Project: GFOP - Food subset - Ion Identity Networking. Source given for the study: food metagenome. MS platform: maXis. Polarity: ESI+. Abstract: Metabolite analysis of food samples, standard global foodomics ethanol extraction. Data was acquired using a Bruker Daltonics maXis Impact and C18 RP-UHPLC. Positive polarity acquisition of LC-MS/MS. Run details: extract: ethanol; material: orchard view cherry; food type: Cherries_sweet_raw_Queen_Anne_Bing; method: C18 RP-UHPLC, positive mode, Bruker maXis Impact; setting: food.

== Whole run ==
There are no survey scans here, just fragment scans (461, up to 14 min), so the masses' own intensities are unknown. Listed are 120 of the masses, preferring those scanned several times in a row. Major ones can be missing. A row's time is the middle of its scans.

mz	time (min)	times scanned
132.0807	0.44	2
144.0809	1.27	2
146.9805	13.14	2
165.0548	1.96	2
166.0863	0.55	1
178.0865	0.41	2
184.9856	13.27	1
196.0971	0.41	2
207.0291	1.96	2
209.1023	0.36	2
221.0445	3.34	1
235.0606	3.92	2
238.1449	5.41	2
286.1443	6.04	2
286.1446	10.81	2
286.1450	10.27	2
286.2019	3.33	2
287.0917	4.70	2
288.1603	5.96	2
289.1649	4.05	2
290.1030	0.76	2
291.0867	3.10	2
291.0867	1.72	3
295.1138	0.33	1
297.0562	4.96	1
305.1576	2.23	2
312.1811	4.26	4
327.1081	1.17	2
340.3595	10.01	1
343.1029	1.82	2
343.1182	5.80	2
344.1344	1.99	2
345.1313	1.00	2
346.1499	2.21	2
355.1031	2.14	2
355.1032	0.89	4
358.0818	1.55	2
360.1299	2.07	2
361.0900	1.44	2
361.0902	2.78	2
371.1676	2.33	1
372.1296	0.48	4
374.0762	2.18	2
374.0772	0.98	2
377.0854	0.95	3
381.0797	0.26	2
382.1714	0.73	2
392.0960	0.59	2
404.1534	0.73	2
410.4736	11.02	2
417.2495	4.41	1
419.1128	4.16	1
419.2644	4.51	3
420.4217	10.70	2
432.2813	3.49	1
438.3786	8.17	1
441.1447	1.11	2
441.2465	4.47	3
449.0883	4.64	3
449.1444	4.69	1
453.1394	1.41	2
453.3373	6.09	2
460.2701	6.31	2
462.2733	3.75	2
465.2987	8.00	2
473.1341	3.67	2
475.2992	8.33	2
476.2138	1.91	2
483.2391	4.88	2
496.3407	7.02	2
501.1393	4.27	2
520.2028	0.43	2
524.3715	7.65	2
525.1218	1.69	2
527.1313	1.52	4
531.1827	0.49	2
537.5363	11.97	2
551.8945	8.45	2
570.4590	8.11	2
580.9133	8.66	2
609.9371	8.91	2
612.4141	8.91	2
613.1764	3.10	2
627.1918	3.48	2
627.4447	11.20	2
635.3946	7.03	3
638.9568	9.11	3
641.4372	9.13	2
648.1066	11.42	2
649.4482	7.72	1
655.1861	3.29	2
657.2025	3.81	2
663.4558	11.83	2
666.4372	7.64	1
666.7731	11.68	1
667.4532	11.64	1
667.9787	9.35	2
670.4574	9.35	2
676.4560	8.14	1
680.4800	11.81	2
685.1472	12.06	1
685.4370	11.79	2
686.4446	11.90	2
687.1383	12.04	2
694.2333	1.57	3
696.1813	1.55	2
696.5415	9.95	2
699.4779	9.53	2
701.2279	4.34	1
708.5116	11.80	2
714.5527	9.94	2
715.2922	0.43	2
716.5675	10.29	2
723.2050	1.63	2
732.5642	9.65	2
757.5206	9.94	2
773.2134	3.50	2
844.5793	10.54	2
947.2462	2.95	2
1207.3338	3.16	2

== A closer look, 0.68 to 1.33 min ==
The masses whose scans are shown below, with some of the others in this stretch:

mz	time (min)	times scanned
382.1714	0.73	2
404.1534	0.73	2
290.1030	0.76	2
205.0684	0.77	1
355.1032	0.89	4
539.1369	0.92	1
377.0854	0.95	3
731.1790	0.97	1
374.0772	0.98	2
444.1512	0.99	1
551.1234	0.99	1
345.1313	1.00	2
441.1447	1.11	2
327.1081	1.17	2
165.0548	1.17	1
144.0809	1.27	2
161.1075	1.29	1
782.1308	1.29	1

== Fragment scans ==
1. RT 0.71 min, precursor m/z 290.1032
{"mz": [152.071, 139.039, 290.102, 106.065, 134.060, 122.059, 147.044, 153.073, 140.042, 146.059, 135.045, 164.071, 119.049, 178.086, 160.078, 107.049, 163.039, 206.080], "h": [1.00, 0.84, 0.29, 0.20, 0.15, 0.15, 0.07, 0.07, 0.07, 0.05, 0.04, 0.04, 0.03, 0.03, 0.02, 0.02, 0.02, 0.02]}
C15H16NO5+; most likely C15H15NO5 as [M+H]+. No structure assigned. (p = 0.88)

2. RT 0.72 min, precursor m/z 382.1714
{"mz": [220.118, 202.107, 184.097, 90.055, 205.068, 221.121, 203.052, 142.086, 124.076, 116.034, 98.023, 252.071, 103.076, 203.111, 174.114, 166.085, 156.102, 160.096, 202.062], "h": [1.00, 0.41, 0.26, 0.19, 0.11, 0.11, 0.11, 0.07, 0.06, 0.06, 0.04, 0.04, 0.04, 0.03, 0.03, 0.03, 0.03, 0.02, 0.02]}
Neutral losses: C6H10O5 to 220.118, C6H12O6 to 202.107. [M+H]+ of C15H27NO10; a weak lead is CC(C)(COC1OC(CO)C(O)C(O)C1O)C(O)C(=O)NCCC(=O)O or something close to it. (p = 0.56). Class: Fatty Acyls.
Structure candidates for C15H27NO10 [M+H]+, most likely first:
CC(C)(COC1OC(CO)C(O)C(O)C1O)C(O)C(=O)NCCC(=O)O 0.24
other 0.76

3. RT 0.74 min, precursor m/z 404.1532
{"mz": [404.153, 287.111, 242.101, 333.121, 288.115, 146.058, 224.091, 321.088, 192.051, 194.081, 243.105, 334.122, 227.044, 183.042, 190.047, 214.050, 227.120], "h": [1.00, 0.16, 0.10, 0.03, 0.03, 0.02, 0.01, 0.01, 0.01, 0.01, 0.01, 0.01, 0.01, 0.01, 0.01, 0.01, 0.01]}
Appears at about the same time as scan 2, and the two masses fit one molecule, C15H27NO10, as [M+H]+ there and [M+Na]+ here. The ion is then C15H27NNaO10+.
Structure candidates for C15H27NO10 [M+Na]+, most likely first:
CC(C)(COC1OC(CO)C(O)C(O)C1O)C(O)C(=O)NCCC(=O)O 0.18
other 0.82

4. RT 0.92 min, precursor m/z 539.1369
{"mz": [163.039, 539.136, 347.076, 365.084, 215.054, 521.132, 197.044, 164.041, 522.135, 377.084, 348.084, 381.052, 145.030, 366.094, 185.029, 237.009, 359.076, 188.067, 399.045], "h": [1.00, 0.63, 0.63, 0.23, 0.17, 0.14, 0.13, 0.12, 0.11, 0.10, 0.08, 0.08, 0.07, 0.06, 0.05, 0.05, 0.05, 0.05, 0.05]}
C22H28NaO14+; most likely C22H28O14 as [M+Na]+. No structure assigned. (p = 0.98).
Structure candidates for C22H28O14 [M+Na]+, most likely first:
O=C(C=Cc1ccc(OC2OC(CO)C(O)C(O)C2O)c(O)c1)OC1CC(O)(C(=O)O)CC(O)C1O 0.06
4-O-(4-O-glucopyranosylcaffeoyl)quinic acid, O=C(C=Cc1ccc(OC2OC(CO)C(O)C(O)C2O)c(O)c1)OC1C(O)CC(O)(C(=O)O)CC1O 0.06
O=C(C=Cc1ccc(O)c(OC2OC(CO)C(O)C(O)C2O)c1)OC1C(O)CC(O)(C(=O)O)CC1O 0.04
other 0.84

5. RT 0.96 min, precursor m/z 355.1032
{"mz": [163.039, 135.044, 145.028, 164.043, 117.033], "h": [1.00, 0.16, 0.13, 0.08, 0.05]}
C16H18O9, seen as [M+H]+. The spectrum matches Chlorogenic Acid, O=C(C=Cc1ccc(O)c(O)c1)OC1CC(O)(C(=O)O)CC(O)C1O (MSI level 2). Alternative with the same formula: Cryptochlorogenic acid (O=C(C=Cc1ccc(O)c(O)c1)OC1C(O)CC(O)(C(=O)O)CC1O). Compound class: Organic oxygen compounds / Organooxygen compounds.

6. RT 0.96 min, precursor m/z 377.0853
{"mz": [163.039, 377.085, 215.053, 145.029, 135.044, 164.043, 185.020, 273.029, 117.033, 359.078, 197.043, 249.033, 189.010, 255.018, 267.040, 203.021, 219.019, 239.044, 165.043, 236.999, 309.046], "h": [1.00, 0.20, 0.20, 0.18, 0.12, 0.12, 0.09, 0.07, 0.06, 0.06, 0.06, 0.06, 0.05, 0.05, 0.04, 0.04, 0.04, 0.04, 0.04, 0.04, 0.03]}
Elutes with scan 5, and the two masses fit one molecule, C16H18O9, as [M+H]+ there and [M+Na]+ here. Fragment formulas: 215.053 C7H12NaO6+, 163.039 C9H7O3+, 145.029 C9H5O2+. Chlorogenic Acid, O=C(C=Cc1ccc(O)c(O)c1)OC1CC(O)(C(=O)O)CC(O)C1O or a close isomer (C16H18O9, [M+Na]+). (p = 0.98).
Structure candidates for C16H18O9 [M+Na]+, most likely first:
Chlorogenic Acid, O=C(C=Cc1ccc(O)c(O)c1)OC1CC(O)(C(=O)O)CC(O)C1O 0.28
Cryptochlorogenic acid, O=C(C=Cc1ccc(O)c(O)c1)OC1C(O)CC(O)(C(=O)O)CC1O 0.13
1-Caffeoylquinic acid, O=C(C=Cc1ccc(O)c(O)c1)OC1(C(=O)O)CC(O)C(O)C(O)C1 0.05
other 0.54

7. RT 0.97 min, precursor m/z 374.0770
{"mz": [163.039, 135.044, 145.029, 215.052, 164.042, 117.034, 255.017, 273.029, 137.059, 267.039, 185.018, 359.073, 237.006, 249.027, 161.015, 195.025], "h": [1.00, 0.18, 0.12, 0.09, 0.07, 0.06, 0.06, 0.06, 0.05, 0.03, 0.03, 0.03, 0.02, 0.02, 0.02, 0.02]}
Candidate ion formulas, none certain: C15H15F3N3O3S+, score 0.74. If right, neutral C15H14F3N3O3S, [M+H]+. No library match.

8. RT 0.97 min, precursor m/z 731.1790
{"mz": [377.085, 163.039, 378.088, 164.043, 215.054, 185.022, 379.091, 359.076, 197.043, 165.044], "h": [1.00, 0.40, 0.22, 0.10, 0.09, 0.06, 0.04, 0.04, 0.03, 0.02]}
Elutes with scan 5, and the two masses fit one molecule, C16H18O9, as [M+H]+ there and [2M+Na]+ here. That would make the ion C32H36NaO18+.

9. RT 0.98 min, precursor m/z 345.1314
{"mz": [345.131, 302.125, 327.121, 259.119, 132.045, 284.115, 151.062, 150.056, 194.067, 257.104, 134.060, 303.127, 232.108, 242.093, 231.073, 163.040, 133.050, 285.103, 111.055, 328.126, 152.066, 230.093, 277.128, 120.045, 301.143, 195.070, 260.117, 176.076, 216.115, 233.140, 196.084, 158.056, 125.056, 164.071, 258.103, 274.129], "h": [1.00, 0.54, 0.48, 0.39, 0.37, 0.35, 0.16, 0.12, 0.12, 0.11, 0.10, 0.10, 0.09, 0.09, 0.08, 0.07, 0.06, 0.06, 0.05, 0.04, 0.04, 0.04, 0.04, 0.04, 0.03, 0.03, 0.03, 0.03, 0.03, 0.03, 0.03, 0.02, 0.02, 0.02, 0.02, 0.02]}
Neutral losses: H2O to 327.121, HNCO to 302.125. Fragments with one fitting formula: 111.055 C5H7N2O+. Candidate ion formulas, none certain: C15H17N6O4+, score 0.32. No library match.

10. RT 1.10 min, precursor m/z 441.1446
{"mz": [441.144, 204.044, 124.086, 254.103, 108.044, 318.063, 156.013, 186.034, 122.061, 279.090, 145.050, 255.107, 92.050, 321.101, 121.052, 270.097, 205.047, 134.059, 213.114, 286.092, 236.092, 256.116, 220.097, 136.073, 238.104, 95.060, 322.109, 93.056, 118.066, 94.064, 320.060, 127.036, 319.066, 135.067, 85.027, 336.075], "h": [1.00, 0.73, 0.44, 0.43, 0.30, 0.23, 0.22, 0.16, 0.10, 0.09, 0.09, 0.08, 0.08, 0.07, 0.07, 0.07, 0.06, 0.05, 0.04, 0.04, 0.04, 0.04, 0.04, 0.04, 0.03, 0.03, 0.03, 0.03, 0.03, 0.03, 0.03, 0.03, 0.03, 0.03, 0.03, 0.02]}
Neutral losses: C6H10O5 to 279.090. Assigned product ions: 254.103 C12H16NO5+, 145.050 C6H9O4+, 124.086 C6H10N3+, 122.061 C7H8NO+, 108.044 C6H6NO+, 92.050 C6H6N+. [M+H]+ of C18H24N4O7S, probably Cc1cc(C)nc(NS(=O)(=O)c2ccc(NC3OC(CO)C(O)C(O)C3O)cc2)n1. (p = 0.76). Class: Benzene and substituted derivatives.
Structure candidates for C18H24N4O7S [M+H]+, most likely first:
Cc1cc(C)nc(NS(=O)(=O)c2ccc(NC3OC(CO)C(O)C(O)C3O)cc2)n1 0.76
other 0.24

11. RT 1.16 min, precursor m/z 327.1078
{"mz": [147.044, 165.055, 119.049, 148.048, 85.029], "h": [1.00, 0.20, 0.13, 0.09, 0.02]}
Neutral losses: C6H10O5 to 165.055, C6H12O6 to 147.044. Likely Coumaroyl Hexoside, O=C(C=Cc1ccc(O)cc1)OC1OC(CO)C(O)C(O)C1O or a close isomer (C15H18O8, [M+H]+). (p = 0.80). Class: Cinnamic acids and derivatives.
Structure candidates for C15H18O8 [M+H]+, most likely first:
Coumaroyl Hexoside, O=C(C=Cc1ccc(O)cc1)OC1OC(CO)C(O)C(O)C1O 0.33
O=C(O)C=Cc1ccc(OC2OC(CO)C(O)C(O)C2O)cc1 0.07
O=C(C=Cc1ccccc1O)OC1OC(CO)C(O)C(O)C1O 0.04
O=C(C=Cc1ccc(O)cc1)OCC1OC(O)C(O)C(O)C1O 0.03
O=c1ccc2c(o1)CC(OC1OC(CO)C(O)C(O)C1O)C=C2 0.03
other 0.50

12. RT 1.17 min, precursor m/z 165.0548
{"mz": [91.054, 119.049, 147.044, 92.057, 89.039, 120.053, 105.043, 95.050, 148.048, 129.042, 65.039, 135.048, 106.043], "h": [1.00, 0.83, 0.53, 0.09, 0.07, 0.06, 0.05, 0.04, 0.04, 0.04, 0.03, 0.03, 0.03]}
Assigned ions: 147.044 C9H7O2+, 119.049 C8H7O+, 91.054 C7H7+, 89.039 C7H5+. Composition C9H9O3+; not identified further. (p = 1.00) Class: Cinnamic acids and derivatives.

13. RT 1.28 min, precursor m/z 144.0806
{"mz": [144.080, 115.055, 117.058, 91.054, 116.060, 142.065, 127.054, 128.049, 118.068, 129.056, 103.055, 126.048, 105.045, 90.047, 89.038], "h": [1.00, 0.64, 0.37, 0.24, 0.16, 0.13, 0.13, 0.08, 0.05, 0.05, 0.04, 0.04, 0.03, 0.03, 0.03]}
Composition C10H10N+; not identified further. (p = 1.00) Class: Indoles and derivatives.

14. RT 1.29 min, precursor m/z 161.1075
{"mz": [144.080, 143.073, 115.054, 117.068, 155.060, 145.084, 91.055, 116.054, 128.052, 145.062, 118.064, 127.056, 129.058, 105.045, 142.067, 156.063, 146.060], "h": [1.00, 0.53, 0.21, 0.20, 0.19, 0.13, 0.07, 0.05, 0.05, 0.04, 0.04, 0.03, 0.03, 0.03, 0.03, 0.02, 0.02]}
Neutral losses: NH3 to 144.080. Assigned product ions: 144.080 C10H10N+, 115.054 C9H7+. [M+H]+ of C10H12N2, probably Tryptamine, NCCc1c[nH]c2ccccc12. (p = 0.83). Class: Indoles and derivatives.
Structure candidates for C10H12N2 [M+H]+, most likely first:
Tryptamine, NCCc1c[nH]c2ccccc12 0.83
other 0.17

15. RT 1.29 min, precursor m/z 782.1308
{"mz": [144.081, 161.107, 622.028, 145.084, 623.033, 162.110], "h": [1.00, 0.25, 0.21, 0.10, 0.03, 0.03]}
Fragments with one fitting formula: 161.107 C10H13N2+, 144.081 C10H10N+. No formula scored well. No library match.

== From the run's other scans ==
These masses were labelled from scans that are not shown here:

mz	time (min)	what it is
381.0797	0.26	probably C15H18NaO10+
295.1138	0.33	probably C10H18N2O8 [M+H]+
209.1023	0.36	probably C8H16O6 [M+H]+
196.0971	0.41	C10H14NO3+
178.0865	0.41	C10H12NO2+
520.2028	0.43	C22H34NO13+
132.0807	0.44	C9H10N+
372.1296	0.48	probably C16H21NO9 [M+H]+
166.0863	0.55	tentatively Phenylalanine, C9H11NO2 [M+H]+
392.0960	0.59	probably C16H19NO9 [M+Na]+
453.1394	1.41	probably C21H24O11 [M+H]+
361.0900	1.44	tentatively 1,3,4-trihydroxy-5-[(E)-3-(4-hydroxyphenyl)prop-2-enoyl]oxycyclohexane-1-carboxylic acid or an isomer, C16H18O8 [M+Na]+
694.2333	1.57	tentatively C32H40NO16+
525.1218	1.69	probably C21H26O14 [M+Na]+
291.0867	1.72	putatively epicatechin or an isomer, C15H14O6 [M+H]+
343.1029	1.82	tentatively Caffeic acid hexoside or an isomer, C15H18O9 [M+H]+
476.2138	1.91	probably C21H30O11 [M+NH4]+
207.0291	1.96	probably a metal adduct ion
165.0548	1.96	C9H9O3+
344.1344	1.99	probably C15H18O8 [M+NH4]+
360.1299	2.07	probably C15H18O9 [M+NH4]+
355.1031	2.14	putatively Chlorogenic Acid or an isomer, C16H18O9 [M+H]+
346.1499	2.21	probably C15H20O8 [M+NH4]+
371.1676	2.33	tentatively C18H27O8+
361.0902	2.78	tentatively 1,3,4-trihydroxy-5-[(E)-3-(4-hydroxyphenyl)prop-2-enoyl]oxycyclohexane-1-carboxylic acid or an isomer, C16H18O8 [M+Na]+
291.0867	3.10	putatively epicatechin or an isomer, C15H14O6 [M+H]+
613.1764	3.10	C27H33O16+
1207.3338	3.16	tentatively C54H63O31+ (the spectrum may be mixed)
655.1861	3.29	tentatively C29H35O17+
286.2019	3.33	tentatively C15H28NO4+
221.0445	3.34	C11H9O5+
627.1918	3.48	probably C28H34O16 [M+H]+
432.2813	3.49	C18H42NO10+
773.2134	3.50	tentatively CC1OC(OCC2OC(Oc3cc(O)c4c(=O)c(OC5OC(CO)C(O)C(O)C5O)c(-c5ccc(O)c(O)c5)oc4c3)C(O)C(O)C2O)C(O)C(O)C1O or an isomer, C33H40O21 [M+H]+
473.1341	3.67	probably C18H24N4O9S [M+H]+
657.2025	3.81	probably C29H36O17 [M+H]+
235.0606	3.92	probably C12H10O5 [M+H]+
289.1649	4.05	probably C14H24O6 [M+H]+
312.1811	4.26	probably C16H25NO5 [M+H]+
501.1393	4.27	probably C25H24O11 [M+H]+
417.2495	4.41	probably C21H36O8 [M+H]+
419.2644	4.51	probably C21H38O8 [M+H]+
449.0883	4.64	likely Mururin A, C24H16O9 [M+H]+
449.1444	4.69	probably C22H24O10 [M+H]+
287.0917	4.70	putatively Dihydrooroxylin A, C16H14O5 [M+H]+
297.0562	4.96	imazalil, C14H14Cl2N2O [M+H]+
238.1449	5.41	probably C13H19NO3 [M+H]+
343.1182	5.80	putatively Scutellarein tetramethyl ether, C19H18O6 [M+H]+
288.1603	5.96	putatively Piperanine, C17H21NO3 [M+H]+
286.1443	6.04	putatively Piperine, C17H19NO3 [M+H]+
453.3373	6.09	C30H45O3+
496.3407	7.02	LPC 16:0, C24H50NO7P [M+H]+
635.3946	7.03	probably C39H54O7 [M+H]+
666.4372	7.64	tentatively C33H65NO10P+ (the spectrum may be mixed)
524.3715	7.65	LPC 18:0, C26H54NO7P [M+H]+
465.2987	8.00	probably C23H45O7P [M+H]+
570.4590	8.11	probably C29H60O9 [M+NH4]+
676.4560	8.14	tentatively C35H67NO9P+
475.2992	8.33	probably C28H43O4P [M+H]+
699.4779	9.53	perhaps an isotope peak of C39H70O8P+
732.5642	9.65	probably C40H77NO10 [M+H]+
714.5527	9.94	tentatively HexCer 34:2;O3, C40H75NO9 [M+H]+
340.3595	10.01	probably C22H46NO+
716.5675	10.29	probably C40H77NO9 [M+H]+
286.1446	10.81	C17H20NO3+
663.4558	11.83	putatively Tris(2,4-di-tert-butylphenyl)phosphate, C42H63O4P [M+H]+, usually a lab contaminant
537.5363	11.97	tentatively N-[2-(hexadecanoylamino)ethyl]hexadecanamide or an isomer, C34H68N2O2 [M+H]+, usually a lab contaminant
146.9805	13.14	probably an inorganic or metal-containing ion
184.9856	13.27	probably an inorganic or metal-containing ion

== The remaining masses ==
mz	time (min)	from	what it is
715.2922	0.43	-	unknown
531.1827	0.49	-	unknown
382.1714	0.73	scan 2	tentatively CC(C)(COC1OC(CO)C(O)C(O)C1O)C(O)C(=O)NCCC(=O)O or an isomer, C15H27NO10 [M+H]+
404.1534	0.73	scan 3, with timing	probably [M+Na]+ of the molecule that gives 382.1714 (C15H27NO10)
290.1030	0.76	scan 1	probably C15H15NO5 [M+H]+
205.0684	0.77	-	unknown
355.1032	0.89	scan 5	putatively Chlorogenic Acid or an isomer, C16H18O9 [M+H]+
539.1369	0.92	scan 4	probably C22H28O14 [M+Na]+
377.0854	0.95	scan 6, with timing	probably [M+Na]+ of the molecule that gives 355.1032 (putatively Chlorogenic Acid or an isomer)
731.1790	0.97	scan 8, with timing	probably [2M+Na]+ of the molecule that gives 355.1032 (putatively Chlorogenic Acid or an isomer)
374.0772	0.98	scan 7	unknown
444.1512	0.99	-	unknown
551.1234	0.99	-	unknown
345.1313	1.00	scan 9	unknown
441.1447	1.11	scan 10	likely Cc1cc(C)nc(NS(=O)(=O)c2ccc(NC3OC(CO)C(O)C(O)C3O)cc2)n1, C18H24N4O7S [M+H]+
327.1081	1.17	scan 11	likely Coumaroyl Hexoside or an isomer, C15H18O8 [M+H]+
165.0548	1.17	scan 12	C9H9O3+
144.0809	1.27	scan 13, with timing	probably [M+H-NH3]+ of the molecule that gives 161.1075 (likely Tryptamine)
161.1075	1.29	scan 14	likely Tryptamine, C10H12N2 [M+H]+
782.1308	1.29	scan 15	unknown
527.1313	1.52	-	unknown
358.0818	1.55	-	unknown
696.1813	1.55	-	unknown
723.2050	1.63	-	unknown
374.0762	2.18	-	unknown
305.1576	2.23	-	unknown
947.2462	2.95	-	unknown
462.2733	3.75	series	likely an ethoxylated polymer, one of a series 44.026 Da apart in neutral mass
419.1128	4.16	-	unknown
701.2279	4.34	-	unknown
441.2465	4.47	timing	probably [M+Na]+ of the molecule that gives 419.2644 (C21H38O8)
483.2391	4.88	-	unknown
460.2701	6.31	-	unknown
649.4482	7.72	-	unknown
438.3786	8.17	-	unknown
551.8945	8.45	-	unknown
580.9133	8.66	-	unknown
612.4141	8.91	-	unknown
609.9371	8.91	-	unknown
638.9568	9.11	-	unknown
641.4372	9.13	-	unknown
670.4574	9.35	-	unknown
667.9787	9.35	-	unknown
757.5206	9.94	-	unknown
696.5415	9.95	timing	probably [M+H-H2O]+ of the molecule that gives 714.5527 (tentatively HexCer 34:2;O3)
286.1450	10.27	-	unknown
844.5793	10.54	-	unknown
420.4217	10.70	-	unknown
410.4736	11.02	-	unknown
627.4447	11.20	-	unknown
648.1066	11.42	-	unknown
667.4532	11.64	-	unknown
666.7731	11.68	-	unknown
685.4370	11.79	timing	probably [M+Na]+ of the molecule that gives 663.4558 (putatively Tris(2,4-di-tert-butylphenyl)phosphate), usually a lab contaminant
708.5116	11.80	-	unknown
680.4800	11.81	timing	probably [M+NH4]+ of the molecule that gives 663.4558 (putatively Tris(2,4-di-tert-butylphenyl)phosphate), usually a lab contaminant
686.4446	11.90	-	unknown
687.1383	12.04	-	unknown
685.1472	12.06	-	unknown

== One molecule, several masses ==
- At 0.73 min, 2 masses probably come from one molecule, tentatively CC(C)(COC1OC(CO)C(O)C(O)C1O)C(O)C(=O)NCCC(=O)O or an isomer (C15H27NO10): 382.1714 [M+H]+ and 404.1534 [M+Na]+.
- At 0.89 min, 3 masses probably come from one molecule, putatively Chlorogenic Acid or an isomer (C16H18O9): 355.1032 [M+H]+, 377.0854 [M+Na]+ and 731.1790 [2M+Na]+.
- At 1.29 min, 2 masses probably come from one molecule, likely Tryptamine (C10H12N2): 161.1075 [M+H]+ and 144.0809 [M+H-NH3]+.
- At 4.51 min, 2 masses probably come from one molecule, C21H38O8: 419.2644 [M+H]+ and 441.2465 [M+Na]+.
- At 9.94 min, 2 masses probably come from one molecule, tentatively HexCer 34:2;O3 (C40H75NO9): 714.5527 [M+H]+ and 696.5415 [M+H-H2O]+.
- At 11.83 min, 3 masses probably come from one molecule, putatively Tris(2,4-di-tert-butylphenyl)phosphate (C42H63O4P), usually a lab contaminant: 663.4558 [M+H]+, 685.4370 [M+Na]+ and 680.4800 [M+NH4]+.